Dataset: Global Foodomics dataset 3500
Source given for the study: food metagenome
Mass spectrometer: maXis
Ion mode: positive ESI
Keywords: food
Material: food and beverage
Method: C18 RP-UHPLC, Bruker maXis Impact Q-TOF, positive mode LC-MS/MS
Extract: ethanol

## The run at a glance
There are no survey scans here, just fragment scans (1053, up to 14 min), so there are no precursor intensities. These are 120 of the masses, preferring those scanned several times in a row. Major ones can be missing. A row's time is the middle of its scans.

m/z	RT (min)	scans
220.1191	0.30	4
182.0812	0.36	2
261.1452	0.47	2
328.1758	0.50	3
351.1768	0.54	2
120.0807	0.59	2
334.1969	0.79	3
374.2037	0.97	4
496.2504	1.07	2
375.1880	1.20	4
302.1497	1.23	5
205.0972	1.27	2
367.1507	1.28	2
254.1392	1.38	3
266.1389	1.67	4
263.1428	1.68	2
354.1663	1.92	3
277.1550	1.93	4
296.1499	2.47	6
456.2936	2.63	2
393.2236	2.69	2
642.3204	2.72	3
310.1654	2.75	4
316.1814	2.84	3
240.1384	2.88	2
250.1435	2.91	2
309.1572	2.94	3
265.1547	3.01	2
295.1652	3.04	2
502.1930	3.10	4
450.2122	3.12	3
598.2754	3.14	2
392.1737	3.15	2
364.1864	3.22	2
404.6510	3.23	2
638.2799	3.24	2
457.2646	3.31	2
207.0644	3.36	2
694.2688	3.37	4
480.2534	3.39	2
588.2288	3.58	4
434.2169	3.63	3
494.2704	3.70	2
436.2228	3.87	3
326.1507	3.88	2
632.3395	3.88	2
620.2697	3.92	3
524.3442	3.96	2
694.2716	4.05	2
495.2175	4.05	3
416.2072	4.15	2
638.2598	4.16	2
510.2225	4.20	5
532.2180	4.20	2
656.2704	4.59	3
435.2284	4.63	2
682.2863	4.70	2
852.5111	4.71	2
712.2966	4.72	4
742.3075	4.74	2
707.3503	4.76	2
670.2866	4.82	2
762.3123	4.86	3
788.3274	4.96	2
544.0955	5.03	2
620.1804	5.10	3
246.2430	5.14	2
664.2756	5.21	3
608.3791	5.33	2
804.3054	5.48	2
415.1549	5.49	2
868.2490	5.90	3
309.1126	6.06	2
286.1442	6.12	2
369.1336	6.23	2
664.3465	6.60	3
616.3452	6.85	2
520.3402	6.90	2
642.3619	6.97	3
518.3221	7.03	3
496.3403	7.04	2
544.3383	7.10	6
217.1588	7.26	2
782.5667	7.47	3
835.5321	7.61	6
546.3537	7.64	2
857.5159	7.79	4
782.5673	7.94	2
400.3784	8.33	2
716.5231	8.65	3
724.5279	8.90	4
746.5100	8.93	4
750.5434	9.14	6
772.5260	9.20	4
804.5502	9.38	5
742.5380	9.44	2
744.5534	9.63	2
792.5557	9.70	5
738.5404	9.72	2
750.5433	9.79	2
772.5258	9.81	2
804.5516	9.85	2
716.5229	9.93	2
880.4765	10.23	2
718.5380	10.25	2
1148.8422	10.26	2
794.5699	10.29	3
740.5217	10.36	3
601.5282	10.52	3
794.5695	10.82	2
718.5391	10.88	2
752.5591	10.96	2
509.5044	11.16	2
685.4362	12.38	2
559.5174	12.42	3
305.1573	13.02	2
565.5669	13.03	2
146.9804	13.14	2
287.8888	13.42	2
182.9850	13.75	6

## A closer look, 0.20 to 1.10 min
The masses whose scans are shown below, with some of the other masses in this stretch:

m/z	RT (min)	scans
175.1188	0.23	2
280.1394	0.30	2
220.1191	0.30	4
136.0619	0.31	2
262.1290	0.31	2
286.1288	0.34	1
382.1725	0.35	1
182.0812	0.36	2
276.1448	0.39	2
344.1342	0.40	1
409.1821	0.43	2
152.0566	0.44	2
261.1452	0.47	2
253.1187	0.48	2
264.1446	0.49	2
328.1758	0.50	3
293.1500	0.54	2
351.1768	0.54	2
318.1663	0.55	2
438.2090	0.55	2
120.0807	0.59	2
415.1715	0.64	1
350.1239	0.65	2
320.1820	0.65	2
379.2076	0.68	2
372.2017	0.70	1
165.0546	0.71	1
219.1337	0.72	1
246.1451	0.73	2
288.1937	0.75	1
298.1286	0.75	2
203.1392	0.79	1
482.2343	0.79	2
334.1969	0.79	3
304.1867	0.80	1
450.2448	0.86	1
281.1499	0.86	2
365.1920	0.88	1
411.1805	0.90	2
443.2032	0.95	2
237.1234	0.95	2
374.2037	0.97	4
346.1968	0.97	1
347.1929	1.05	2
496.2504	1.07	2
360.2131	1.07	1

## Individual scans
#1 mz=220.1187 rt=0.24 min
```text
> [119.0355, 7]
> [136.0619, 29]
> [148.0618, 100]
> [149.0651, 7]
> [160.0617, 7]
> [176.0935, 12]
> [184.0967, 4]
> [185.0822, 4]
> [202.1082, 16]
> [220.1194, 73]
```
The ion is C10H14N5O+. Estimated probability 1.00.
Assigned peaks:
119.0355 C5H3N4+ (loss of C5H11NO)
136.0619 C5H6N5+ (loss of C5H8O)
148.0618 C6H6N5+ (loss of C4H8O)
160.0617 C7H6N5+ (loss of C3H8O)
176.0935 C8H10N5+ (loss of C2H4O)
185.0822 C10H9N4+ (loss of H2O + NH3)
202.1082 C10H12N5+ (loss of H2O)
220.1194 C10H14N5O+ precursor

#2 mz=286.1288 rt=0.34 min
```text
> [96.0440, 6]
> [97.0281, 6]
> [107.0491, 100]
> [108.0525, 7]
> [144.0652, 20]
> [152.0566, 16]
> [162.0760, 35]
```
C13H20NO6+; most likely C13H19NO6 as [M+H]+. No structure assigned. Estimated probability 0.98.
Assigned peaks:
96.0440 C5H6NO+ (loss of C8H14O5)
97.0281 C5H5O2+ (loss of C8H15NO4)
107.0491 C7H7O+ (loss of C6H13NO5)
144.0652 C6H10NO3+ (loss of C7H10O3)
162.0760 C6H12NO4+ (loss of C7H8O2)

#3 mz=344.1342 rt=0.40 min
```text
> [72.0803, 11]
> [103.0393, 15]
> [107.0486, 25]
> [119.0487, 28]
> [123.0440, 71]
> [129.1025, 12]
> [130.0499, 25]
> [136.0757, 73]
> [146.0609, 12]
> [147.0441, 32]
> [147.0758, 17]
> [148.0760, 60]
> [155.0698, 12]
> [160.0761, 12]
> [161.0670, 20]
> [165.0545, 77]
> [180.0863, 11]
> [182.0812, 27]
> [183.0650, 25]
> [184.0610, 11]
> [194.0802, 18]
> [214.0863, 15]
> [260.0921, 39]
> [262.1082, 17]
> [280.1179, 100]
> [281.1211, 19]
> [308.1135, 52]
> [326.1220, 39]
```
The ion is C15H22NO8+. Estimated probability 1.00. Likely class: Carboxylic acids and derivatives.
Assigned peaks:
72.0803 C4H10N+
103.0393 C4H7O3+
107.0486 C7H7O+
119.0487 C8H7O+
123.0440 C7H7O2+
130.0499 C5H8NO3+
136.0757 C8H10NO+
146.0609 C9H8NO+ (loss of C6H14O7)
147.0441 C9H7O2+ (loss of C6H15NO6)
148.0760 C9H10NO+ (loss of C6H12O7)
155.0698 C8H11O3+ (loss of C7H11NO5)
160.0761 C10H10NO+ (loss of C5H12O7)
165.0545 C9H9O3+ (loss of C6H13NO5)
180.0863 C6H14NO5+ (loss of C9H8O3)
182.0812 C9H12NO3+ (loss of C6H10O5)
183.0650 C9H11O4+ (loss of C6H11NO4)
184.0610 C8H10NO4+ (loss of C7H12O4)
194.0802 C10H12NO3+ (loss of C5H10O5)
214.0863 C13H12NO2+
260.0921 C14H14NO4+
262.1082 C14H16NO4+
280.1179 C14H18NO5+ (loss of CH2O2 + H2O)
308.1135 C15H18NO6+ (loss of 2 H2O)

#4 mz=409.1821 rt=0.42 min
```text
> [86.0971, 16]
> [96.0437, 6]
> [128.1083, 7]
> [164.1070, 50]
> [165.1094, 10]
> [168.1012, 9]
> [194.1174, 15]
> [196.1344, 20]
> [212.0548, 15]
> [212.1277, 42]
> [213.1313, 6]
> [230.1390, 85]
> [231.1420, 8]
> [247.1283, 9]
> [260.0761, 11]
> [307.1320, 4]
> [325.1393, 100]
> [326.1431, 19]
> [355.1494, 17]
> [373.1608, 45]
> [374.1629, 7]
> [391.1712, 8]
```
C16H29N2O10+; most likely C16H28N2O10 as [M+H]+. No structure assigned. Estimated probability 0.95.
Structure candidates for C16H28N2O10 [M+H]+, most likely first:
N-(1-deoxyfructos-1-yl)-isoleucyl-aspartate, CCC(C)C(NCC1(O)OCC(O)C(O)C1O)C(=O)NC(CC(=O)O)C(=O)O 24%
CC(C)CC(NCC(=O)C(O)C(O)C(O)CO)C(=O)NC(CC(=O)O)C(=O)O (in silico) 4%
other 72%
Assigned peaks:
86.0971 C5H12N+
96.0437 C5H6NO+
164.1070 C10H14NO+
168.1012 C9H14NO2+
194.1174 C11H16NO2+
212.0548 C9H10NO5+
212.1277 C11H18NO3+ (loss of C5H11NO7)
230.1390 C11H20NO4+ (loss of C5H9NO6)
247.1283 C10H19N2O5+ (loss of C6H10O5)
260.0761 C10H14NO7+ (loss of C6H15NO3)
325.1393 C15H21N2O6+
355.1494 C16H23N2O7+ (loss of 3 H2O)
373.1608 C16H25N2O8+ (loss of 2 H2O)
391.1712 C16H27N2O9+ (loss of H2O)

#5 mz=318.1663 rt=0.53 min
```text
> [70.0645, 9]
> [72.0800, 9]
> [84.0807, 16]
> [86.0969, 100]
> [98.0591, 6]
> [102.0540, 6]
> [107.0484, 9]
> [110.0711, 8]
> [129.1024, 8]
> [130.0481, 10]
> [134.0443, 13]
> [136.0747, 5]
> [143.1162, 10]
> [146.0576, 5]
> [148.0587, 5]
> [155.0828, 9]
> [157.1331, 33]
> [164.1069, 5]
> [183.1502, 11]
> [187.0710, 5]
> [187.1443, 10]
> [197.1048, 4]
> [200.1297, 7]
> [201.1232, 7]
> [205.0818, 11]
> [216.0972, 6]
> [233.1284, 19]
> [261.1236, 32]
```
C13H24N3O6+; most likely C13H23N3O6 as [M+H]+. No structure assigned. Estimated probability 0.94.
Assigned peaks:
70.0645 C4H8N+
72.0800 C4H10N+
84.0807 C5H10N+
86.0969 C5H12N+
98.0591 C5H8NO+
102.0540 C4H8NO2+
107.0484 C7H7O+
110.0711 C5H8N3+
129.1024 C6H13N2O+ (loss of C7H11NO5)
134.0443 C4H8NO4+ (loss of C9H16N2O2)
136.0747 C8H10NO+ (loss of C5H14N2O5)
157.1331 C8H17N2O+ (loss of C5H7NO5)
164.1069 C10H14NO+ (loss of C3H10N2O5)
187.0710 C7H11N2O4+ (loss of C6H13NO2)
187.1443 C9H19N2O2+ (loss of C4H5NO4)
201.1232 C9H17N2O3+ (loss of C4H7NO3)
205.0818 C7H13N2O5+ (loss of C6H11NO)
216.0972 C8H14N3O4+ (loss of C5H10O2)

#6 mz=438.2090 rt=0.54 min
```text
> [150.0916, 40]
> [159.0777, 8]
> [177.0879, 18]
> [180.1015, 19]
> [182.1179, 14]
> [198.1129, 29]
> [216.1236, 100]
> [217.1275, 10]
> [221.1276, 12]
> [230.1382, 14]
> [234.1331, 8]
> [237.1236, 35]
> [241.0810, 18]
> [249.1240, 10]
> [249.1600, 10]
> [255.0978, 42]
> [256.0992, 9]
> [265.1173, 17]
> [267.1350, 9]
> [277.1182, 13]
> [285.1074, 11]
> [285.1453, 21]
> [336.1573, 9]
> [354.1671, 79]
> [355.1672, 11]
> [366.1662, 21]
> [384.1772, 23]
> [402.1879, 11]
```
C17H32N3O10+; most likely C17H31N3O10 as [M+H]+. No structure assigned. Estimated probability 0.86.
Structure candidates for C17H31N3O10 [M+H]+, most likely first:
CC(NC(=O)C(CO)NC(=O)C(NCC(=O)C(O)C(O)C(O)CO)C(C)C)C(=O)O (in silico) 17%
other 83%
Assigned peaks:
150.0916 C9H12NO+
177.0879 C6H13N2O4+
180.1015 C10H14NO2+
182.1179 C10H16NO2+
198.1129 C10H16NO3+
216.1236 C10H18NO4+
221.1276 C12H17N2O2+
230.1382 C11H20NO4+
234.1331 C10H20NO5+
237.1236 C12H17N2O3+
249.1600 C14H21N2O2+
277.1182 C14H17N2O4+
285.1453 C13H21N2O5+ (loss of C4H11NO5)
354.1671 C16H24N3O6+
366.1662 C17H24N3O6+
384.1772 C17H26N3O7+ (loss of 3 H2O)
402.1879 C17H28N3O8+ (loss of 2 H2O)

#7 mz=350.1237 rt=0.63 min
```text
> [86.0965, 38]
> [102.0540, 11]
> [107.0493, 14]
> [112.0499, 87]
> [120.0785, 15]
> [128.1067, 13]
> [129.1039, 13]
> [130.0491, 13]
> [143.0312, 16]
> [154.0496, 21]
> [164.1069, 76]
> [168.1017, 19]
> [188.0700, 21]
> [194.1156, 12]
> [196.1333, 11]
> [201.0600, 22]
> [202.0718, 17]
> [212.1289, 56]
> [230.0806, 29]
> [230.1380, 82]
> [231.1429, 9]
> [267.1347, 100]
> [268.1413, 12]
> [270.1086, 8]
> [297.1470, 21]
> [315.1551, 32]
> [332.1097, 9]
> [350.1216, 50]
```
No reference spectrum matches. Formula: undetermined. Neutral losses: C6H10O5 to 188.0700. Small ions: 164.1069 C10H14NO+, 154.0496 C7H8NO3+, 128.1067 C7H14NO+, 107.0493 C7H7O+, 86.0965 C5H12N+. Often a marker: 86.0965 (leucine or isoleucine immonium); isomers are possible.

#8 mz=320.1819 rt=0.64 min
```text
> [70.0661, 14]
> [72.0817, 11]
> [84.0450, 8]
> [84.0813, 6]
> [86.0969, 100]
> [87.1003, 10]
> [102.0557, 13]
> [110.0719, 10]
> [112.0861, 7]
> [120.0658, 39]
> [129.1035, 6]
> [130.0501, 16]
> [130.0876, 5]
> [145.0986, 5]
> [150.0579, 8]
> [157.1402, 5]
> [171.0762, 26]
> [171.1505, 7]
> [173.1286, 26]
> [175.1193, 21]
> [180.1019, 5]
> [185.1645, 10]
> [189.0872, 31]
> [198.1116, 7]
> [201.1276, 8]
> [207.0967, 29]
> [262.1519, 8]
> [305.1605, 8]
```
[M+H]+ of C13H25N3O6; a weak lead is Ile-Ser-Thr, CCC(C)C(N)C(=O)NC(CO)C(=O)NC(C(=O)O)C(C)O or something close to it. Estimated probability 0.51.
Structure candidates for C13H25N3O6 [M+H]+, most likely first:
Ile-Ser-Thr, CCC(C)C(N)C(=O)NC(CO)C(=O)NC(C(=O)O)C(C)O 40%
other 60%
Assigned peaks:
70.0661 C4H8N+
72.0817 C4H10N+
84.0450 C4H6NO+
84.0813 C5H10N+
86.0969 C5H12N+
102.0557 C4H8NO2+
110.0719 C5H8N3+
112.0861 C5H10N3+
120.0658 C4H10NO3+
130.0501 C5H8NO3+ (loss of C8H18N2O3)
171.0762 C7H11N2O3+ (loss of C6H15NO3)
173.1286 C8H17N2O2+ (loss of C5H9NO4)
180.1019 C10H14NO2+
185.1645 C10H21N2O+ (loss of C3H5NO5)
189.0872 C7H13N2O4+ (loss of C6H13NO2)
198.1116 C10H16NO3+ (loss of C3H10N2O3)
207.0967 C7H15N2O5+ (loss of C6H11NO)

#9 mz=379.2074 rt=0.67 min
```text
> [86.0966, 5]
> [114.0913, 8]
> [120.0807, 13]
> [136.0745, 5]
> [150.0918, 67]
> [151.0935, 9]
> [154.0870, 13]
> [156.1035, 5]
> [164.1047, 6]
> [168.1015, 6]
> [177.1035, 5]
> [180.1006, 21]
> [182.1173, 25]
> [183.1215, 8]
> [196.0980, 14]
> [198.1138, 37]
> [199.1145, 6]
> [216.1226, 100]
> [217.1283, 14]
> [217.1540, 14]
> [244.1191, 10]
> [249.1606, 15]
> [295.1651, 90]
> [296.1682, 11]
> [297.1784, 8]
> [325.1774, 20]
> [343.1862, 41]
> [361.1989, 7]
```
C16H31N2O8+; most likely C16H30N2O8 as [M+H]+. No structure assigned. Estimated probability 0.97. Likely class: Carboxylic acids and derivatives.
Structure candidates for C16H30N2O8 [M+H]+, most likely first:
CC(C)C(NC(=O)C(NCC(=O)C(O)C(O)C(O)CO)C(C)C)C(=O)O (in silico) 10%
CC(C)C(NC(=O)C(NCC1(O)OCC(O)C(O)C1O)C(C)C)C(=O)O (in silico) 4%
other 86%
Assigned peaks:
86.0966 C5H12N+
114.0913 C6H12NO+
120.0807 C8H10N+
150.0918 C9H12NO+
154.0870 C8H12NO2+
168.1015 C9H14NO2+
182.1173 C10H16NO2+ (loss of C6H15NO6)
216.1226 C10H18NO4+ (loss of C6H13NO4)
217.1540 C10H21N2O3+ (loss of C6H10O5)
249.1606 C14H21N2O2+
295.1651 C15H23N2O4+
343.1862 C16H27N2O6+ (loss of 2 H2O)

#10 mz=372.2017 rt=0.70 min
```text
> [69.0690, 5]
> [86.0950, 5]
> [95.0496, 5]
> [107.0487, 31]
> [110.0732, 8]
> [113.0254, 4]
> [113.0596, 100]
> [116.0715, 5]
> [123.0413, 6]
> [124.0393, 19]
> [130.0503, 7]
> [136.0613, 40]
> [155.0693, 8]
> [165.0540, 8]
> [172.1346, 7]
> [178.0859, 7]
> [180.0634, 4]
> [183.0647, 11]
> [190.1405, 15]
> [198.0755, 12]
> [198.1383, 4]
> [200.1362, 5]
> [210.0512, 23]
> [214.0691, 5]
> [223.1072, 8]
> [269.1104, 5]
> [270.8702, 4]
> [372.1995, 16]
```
Best ion formula, uncertain: C18H30NO7+. Estimated probability 0.54.
Assigned peaks:
69.0690 C5H9+
95.0496 C6H7O+
107.0487 C7H7O+
113.0596 C6H9O2+
116.0715 C5H10NO2+
124.0393 C6H6NO2+
130.0503 C5H8NO3+
136.0613 C4H10NO4+
155.0693 C8H11O3+
165.0540 C9H9O3+
178.0859 C10H12NO2+ (loss of C8H18O5)
183.0647 C9H11O4+ (loss of C9H19NO3)
198.0755 C9H12NO4+ (loss of C9H18O3)
372.1995 C18H30NO7+ precursor

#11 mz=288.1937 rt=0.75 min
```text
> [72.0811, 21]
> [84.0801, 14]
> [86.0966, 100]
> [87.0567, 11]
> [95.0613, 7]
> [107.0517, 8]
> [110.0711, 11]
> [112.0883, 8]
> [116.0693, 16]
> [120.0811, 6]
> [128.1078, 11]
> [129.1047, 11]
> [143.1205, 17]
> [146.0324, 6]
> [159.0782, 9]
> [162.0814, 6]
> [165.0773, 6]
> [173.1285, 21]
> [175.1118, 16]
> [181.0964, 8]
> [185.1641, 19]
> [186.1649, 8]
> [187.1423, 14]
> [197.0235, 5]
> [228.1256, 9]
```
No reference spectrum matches. Formula: undetermined. Small ions: 173.1285 C8H17N2O2+, 120.0811 C8H10N+, 110.0711 C5H8N3+, 86.0966 C5H12N+, 72.0811 C4H10N+. Often a marker: 86.0966 (leucine or isoleucine immonium); isomers are possible.

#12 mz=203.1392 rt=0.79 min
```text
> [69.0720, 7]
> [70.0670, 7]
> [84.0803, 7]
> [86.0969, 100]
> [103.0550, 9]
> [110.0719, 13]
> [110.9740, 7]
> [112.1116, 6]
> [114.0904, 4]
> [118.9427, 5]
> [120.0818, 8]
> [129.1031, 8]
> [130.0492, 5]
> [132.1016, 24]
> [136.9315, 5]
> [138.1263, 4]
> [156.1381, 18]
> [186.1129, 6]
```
C9H19N2O3+; most likely C9H18N2O3 as [M+H]+. No structure assigned. Estimated probability 0.91.
Structure candidates for C9H18N2O3 [M+H]+, most likely first:
Ala-Leu, CC(C)CC(NC(=O)C(C)N)C(=O)O 49%
Ala-Ile, CCC(C)C(NC(=O)C(C)N)C(=O)O 10%
other 41%
Assigned peaks:
84.0803 C5H10N+ (loss of C4H9NO3)
86.0969 C5H12N+ (loss of C4H7NO3)
103.0550 C8H7+
112.1116 C7H14N+ (loss of C2H5NO3)
114.0904 C6H12NO+ (loss of C3H7NO2)
129.1031 C6H13N2O+ (loss of C3H6O2)
130.0492 C5H8NO3+ (loss of C4H11N)
132.1016 C6H14NO2+ (loss of C3H5NO)
186.1129 C9H16NO3+ (loss of NH3)

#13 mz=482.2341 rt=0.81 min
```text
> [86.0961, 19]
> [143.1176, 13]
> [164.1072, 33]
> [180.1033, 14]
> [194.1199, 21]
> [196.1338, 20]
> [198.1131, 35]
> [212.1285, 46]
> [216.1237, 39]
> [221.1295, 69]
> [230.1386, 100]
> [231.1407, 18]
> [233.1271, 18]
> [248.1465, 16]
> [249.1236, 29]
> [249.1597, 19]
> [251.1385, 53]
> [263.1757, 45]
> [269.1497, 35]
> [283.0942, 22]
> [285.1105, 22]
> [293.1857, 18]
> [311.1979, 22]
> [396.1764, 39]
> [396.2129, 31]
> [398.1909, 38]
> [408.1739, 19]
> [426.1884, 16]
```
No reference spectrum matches. Formula: undetermined. Small ions: 164.1072 C10H14NO+, 143.1176 C7H15N2O+, 86.0961 C5H12N+. Often a marker: 86.0961 (leucine or isoleucine immonium); isomers are possible.

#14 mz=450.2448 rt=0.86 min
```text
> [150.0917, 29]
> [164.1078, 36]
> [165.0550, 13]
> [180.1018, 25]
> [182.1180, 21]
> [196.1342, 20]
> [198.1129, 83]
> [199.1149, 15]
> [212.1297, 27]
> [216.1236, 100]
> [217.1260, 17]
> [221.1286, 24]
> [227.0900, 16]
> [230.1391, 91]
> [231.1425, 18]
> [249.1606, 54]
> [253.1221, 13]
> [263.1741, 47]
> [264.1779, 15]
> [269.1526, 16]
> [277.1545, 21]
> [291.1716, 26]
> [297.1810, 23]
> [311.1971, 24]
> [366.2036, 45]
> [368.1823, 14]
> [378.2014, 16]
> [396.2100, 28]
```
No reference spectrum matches. Formula: undetermined. Small ions: 150.0917 C9H12NO+.

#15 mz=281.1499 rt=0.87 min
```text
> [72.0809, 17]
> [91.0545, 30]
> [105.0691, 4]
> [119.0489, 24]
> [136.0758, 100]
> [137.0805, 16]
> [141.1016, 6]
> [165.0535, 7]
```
The ion is C14H21N2O4+. Estimated probability 1.00. Likely class: Carboxylic acids and derivatives.
Assigned peaks:
72.0809 C4H10N+
91.0545 C7H7+ (loss of C7H14N2O4)
105.0691 C8H9+ (loss of C6H12N2O4)
119.0489 C8H7O+ (loss of C6H14N2O3)
136.0758 C8H10NO+ (loss of C6H11NO3)
141.1016 C7H13N2O+ (loss of C7H8O3)

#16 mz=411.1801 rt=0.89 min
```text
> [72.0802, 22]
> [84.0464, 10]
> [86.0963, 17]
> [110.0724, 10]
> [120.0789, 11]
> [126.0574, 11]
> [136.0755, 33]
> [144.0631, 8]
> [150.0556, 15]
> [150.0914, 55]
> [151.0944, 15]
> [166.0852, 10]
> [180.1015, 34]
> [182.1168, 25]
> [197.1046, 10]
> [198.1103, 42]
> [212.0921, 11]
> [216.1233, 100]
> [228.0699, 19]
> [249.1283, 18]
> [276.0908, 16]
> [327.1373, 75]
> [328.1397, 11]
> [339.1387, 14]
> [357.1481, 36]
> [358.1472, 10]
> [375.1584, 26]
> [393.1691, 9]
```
C16H31N2O8S+; most likely C16H30N2O8S as [M+H]+. No structure assigned. Estimated probability 0.86.
Structure candidates for C16H30N2O8S [M+H]+, most likely first:
CSCCC(NC(=O)C(NCC(=O)C(O)C(O)C(O)CO)C(C)C)C(=O)O (in silico) 9%
CSCCC(NC(=O)C(NCC1(O)OCC(O)C(O)C1O)C(C)C)C(=O)O (in silico) 4%
other 87%
Assigned peaks:
72.0802 C4H10N+
86.0963 C5H12N+
136.0755 C8H10NO+
150.0556 C8H8NO2+
150.0914 C9H12NO+
180.1015 C10H14NO2+
182.1168 C10H16NO2+
212.0921 C10H14NO4+
216.1233 C10H18NO4+ (loss of C6H13NO4S)
276.0908 C11H18NO5S+ (loss of C5H13NO3)
327.1373 C15H23N2O4S+
339.1387 C16H23N2O4S+
357.1481 C16H25N2O5S+ (loss of 3 H2O)
375.1584 C16H27N2O6S+ (loss of 2 H2O)
393.1691 C16H29N2O7S+ (loss of H2O)

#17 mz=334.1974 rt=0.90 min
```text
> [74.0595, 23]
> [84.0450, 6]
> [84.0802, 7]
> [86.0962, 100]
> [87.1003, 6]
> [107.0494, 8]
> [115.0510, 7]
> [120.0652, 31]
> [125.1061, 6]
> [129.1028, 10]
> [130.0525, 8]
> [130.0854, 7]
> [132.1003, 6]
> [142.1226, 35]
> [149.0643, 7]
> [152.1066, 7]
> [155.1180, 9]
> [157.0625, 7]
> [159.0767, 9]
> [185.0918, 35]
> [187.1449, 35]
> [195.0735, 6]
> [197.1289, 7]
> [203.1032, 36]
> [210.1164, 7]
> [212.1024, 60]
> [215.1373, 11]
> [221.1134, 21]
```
C14H28N3O6+; most likely C14H27N3O6 as [M+H]+. No structure assigned. Estimated probability 0.92.
Assigned peaks:
74.0595 C3H8NO+
84.0450 C4H6NO+
84.0802 C5H10N+
86.0962 C5H12N+
107.0494 C7H7O+
115.0510 C4H7N2O2+
120.0652 C4H10NO3+
129.1028 C6H13N2O+
130.0854 C6H12NO2+
142.1226 C8H16NO+ (loss of C6H12N2O5)
152.1066 C9H14NO+ (loss of C5H14N2O5)
155.1180 C8H15N2O+ (loss of C6H13NO5)
159.0767 C6H11N2O3+ (loss of C8H17NO3)
185.0918 C8H13N2O3+ (loss of C6H15NO3)
187.1449 C9H19N2O2+ (loss of C5H9NO4)
197.1289 C10H17N2O2+ (loss of C4H11NO4)
203.1032 C8H15N2O4+ (loss of C6H13NO2)
221.1134 C8H17N2O5+ (loss of C6H11NO)

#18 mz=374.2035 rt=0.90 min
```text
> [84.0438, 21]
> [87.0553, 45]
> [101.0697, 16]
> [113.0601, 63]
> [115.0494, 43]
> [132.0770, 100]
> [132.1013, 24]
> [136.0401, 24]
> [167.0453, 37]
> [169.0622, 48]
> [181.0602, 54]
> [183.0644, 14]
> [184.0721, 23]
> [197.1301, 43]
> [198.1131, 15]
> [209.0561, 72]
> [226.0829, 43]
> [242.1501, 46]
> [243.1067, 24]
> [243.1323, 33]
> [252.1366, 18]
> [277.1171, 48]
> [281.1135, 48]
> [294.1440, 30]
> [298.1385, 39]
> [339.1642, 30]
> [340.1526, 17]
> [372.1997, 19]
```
C15H28N5O6+; most likely C15H27N5O6 as [M+H]+. No structure assigned. Estimated probability 0.97.
Structure candidates for C15H27N5O6 [M+H]+, most likely first:
Asn-Gln-Leu, CC(C)CC(NC(=O)C(CCC(N)=O)NC(=O)C(N)CC(N)=O)C(=O)O 30%
Asn-Gln-Ile, CCC(C)C(NC(=O)C(CCC(N)=O)NC(=O)C(N)CC(N)=O)C(=O)O 10%
other 60%
Assigned peaks:
84.0438 C4H6NO+
87.0553 C3H7N2O+
113.0601 C6H9O2+
115.0494 C4H7N2O2+
132.0770 C4H10N3O2+
132.1013 C6H14NO2+
136.0401 C7H6NO2+
167.0453 C7H7N2O3+
181.0602 C8H9N2O3+ (loss of C7H19N3O3)
198.1131 C10H16NO3+ (loss of C5H12N4O3)
226.0829 C9H12N3O4+ (loss of C6H16N2O2)
242.1501 C11H20N3O3+ (loss of C4H8N2O3)
243.1323 C9H17N5O3+•
277.1171 C12H15N5O3+•
281.1135 C13H17N2O5+
294.1440 C14H20N3O4+

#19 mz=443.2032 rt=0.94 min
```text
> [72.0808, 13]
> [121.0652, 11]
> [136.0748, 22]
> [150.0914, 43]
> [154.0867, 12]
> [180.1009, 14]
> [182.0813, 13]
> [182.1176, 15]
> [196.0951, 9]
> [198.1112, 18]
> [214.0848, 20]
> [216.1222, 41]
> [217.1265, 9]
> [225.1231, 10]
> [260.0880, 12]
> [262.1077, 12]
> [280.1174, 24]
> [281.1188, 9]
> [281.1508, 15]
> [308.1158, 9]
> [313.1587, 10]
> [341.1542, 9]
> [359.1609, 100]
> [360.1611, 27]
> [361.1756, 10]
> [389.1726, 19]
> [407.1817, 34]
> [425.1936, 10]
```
C20H31N2O9+; most likely C20H30N2O9 as [M+H]+. No structure assigned. Estimated probability 0.81.
Structure candidates for C20H30N2O9 [M+H]+, most likely first:
CC(C)C(NCC1(O)OCC(O)C(O)C1O)C(=O)NC(Cc1ccc(O)cc1)C(=O)O 18%
CC(C)C(NCC(=O)C(O)C(O)C(O)CO)C(=O)NC(Cc1ccc(O)cc1)C(=O)O (in silico) 10%
other 72%
Assigned peaks:
72.0808 C4H10N+
121.0652 C8H9O+
136.0748 C8H10NO+
150.0914 C9H12NO+
154.0867 C8H12NO2+
182.0813 C9H12NO3+
182.1176 C10H16NO2+
216.1222 C10H18NO4+
225.1231 C11H17N2O3+
260.0880 C11H16O7+•
262.1077 C14H16NO4+ (loss of C6H15NO5)
280.1174 C14H18NO5+ (loss of C6H13NO4)
341.1542 C12H25N2O9+ (loss of C8H6)
359.1609 C19H23N2O5+
361.1756 C19H25N2O5+
407.1817 C20H27N2O7+ (loss of 2 H2O)

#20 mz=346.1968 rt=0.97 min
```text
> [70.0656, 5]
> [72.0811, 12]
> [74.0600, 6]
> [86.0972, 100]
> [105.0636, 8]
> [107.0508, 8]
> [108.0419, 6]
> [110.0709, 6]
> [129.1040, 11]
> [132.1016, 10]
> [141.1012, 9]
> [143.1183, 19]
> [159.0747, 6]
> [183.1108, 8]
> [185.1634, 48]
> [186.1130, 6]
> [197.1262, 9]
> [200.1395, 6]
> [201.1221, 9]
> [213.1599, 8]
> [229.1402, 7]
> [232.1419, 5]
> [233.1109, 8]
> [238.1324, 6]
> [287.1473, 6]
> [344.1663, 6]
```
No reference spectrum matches. Formula: undetermined. Neutral losses: C8H13NO5 to 143.1183. Small ions: 143.1183 C7H15N2O+, 132.1016 C6H14NO2+, 110.0709 C5H8N3+, 74.0600 C3H8NO+, 72.0811 C4H10N+, 70.0656 C4H8N+.

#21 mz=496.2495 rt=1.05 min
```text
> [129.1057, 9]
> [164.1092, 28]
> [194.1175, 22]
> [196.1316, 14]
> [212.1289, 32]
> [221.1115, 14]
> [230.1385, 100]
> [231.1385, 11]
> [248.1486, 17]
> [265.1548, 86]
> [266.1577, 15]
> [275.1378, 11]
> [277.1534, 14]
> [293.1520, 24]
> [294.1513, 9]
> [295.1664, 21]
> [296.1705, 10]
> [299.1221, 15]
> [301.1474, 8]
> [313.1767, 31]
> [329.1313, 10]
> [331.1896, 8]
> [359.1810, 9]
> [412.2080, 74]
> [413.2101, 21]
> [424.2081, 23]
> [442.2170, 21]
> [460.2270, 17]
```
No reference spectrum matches. Formula: undetermined. Neutral losses: 2 H2O to 460.2270, 3 H2O to 442.2170.

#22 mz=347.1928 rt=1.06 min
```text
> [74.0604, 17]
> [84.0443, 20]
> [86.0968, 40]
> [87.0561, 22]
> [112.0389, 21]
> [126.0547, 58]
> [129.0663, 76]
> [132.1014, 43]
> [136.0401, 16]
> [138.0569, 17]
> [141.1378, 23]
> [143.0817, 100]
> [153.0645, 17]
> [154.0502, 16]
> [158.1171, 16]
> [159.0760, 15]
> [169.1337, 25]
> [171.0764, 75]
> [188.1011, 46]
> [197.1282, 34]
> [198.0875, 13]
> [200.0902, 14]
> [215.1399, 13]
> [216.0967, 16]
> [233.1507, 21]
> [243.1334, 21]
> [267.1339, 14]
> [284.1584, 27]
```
C14H27N4O6+; most likely C14H26N4O6 as [M+H]+. No structure assigned. Estimated probability 1.00.
Structure candidates for C14H26N4O6 [M+H]+, most likely first:
Asn-Thr-Leu, CC(C)CC(NC(=O)C(NC(=O)C(N)CC(N)=O)C(C)O)C(=O)O 18%
Asn-Thr-Ile, CCC(C)C(NC(=O)C(NC(=O)C(N)CC(N)=O)C(C)O)C(=O)O 5%
other 77%
Assigned peaks:
74.0604 C3H8NO+
84.0443 C4H6NO+
86.0968 C5H12N+
87.0561 C3H7N2O+
112.0389 C5H6NO2+
126.0547 C6H8NO2+
129.0663 C5H9N2O2+
132.1014 C6H14NO2+
136.0401 C7H6NO2+
141.1378 C8H17N2+
143.0817 C6H11N2O2+
154.0502 C7H8NO3+ (loss of C7H19N3O3)
158.1171 C8H16NO2+ (loss of C6H11N3O4)
159.0760 C6H11N2O3+ (loss of C8H16N2O3)
169.1337 C9H17N2O+ (loss of C5H10N2O5)
171.0764 C7H11N2O3+ (loss of C7H16N2O3)
197.1282 C10H17N2O2+ (loss of C4H10N2O4)
198.0875 C8H12N3O3+ (loss of C6H15NO3)
200.0902 C7H12N4O3+•
215.1399 C10H19N2O3+ (loss of C4H8N2O3)
243.1334 C11H19N2O4+ (loss of C3H8N2O2)
267.1339 C13H19N2O4+

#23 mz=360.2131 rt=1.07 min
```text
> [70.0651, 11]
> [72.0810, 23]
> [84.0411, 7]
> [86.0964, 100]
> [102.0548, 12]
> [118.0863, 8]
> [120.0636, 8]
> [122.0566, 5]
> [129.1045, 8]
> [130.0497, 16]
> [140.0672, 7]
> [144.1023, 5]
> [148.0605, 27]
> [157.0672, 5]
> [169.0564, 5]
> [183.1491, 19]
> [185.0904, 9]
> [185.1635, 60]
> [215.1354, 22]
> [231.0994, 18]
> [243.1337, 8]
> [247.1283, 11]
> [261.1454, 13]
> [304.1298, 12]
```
C16H30N3O6+; most likely C16H29N3O6 as [M+H]+. No structure assigned. Estimated probability 0.94.
Assigned peaks:
70.0651 C4H8N+
72.0810 C4H10N+
86.0964 C5H12N+
102.0548 C4H8NO2+
118.0863 C5H12NO2+
130.0497 C5H8NO3+
144.1023 C7H14NO2+
148.0605 C5H10NO4+
183.1491 C10H19N2O+ (loss of C6H11NO5)
243.1337 C11H19N2O4+ (loss of C5H11NO2)
247.1283 C10H19N2O5+ (loss of C6H11NO)
261.1454 C11H21N2O5+ (loss of C5H9NO)

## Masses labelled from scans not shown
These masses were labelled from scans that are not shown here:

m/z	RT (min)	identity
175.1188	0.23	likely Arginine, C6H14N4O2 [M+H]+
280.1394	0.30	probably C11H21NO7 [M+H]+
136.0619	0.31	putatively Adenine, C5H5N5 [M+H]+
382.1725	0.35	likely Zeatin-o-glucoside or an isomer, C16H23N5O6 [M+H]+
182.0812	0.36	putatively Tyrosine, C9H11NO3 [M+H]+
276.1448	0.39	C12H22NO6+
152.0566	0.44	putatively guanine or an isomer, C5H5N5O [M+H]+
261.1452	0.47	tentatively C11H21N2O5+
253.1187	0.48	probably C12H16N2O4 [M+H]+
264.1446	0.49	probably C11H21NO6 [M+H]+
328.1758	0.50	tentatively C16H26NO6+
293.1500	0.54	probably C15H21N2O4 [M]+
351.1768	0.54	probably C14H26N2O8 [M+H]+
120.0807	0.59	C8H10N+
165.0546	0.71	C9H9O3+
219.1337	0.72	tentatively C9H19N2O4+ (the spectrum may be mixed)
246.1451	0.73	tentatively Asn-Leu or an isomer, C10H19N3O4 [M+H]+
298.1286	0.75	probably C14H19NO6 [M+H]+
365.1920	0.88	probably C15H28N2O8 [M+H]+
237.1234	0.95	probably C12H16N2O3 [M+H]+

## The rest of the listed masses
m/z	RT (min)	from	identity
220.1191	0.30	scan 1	C10H14N5O+
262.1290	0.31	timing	probably [M+H-H2O]+ of the molecule that gives 280.1394 (C11H21NO7)
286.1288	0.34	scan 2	probably C13H19NO6 [M+H]+
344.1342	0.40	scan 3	C15H22NO8+
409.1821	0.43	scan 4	probably C16H28N2O10 [M+H]+
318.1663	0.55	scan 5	probably C13H23N3O6 [M+H]+
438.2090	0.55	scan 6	probably C17H31N3O10 [M+H]+
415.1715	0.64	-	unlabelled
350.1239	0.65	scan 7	unlabelled
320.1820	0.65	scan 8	tentatively Ile-Ser-Thr or an isomer, C13H25N3O6 [M+H]+
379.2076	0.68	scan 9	probably C16H30N2O8 [M+H]+
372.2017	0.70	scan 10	tentatively C18H30NO7+
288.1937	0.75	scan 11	unlabelled
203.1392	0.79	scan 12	probably C9H18N2O3 [M+H]+
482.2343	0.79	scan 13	unlabelled
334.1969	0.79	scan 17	probably C14H27N3O6 [M+H]+
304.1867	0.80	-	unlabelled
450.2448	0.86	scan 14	unlabelled
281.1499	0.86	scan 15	C14H21N2O4+
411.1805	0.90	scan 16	probably C16H30N2O8S [M+H]+
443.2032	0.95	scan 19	probably C20H30N2O9 [M+H]+
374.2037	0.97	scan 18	probably C15H27N5O6 [M+H]+
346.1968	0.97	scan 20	unlabelled
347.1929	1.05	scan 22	probably C14H26N4O6 [M+H]+
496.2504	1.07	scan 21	unlabelled
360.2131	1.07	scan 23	probably C16H29N3O6 [M+H]+

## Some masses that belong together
- At 0.30 min, 2 masses probably come from one molecule, C11H21NO7: 280.1394 [M+H]+ and 262.1290 [M+H-H2O]+.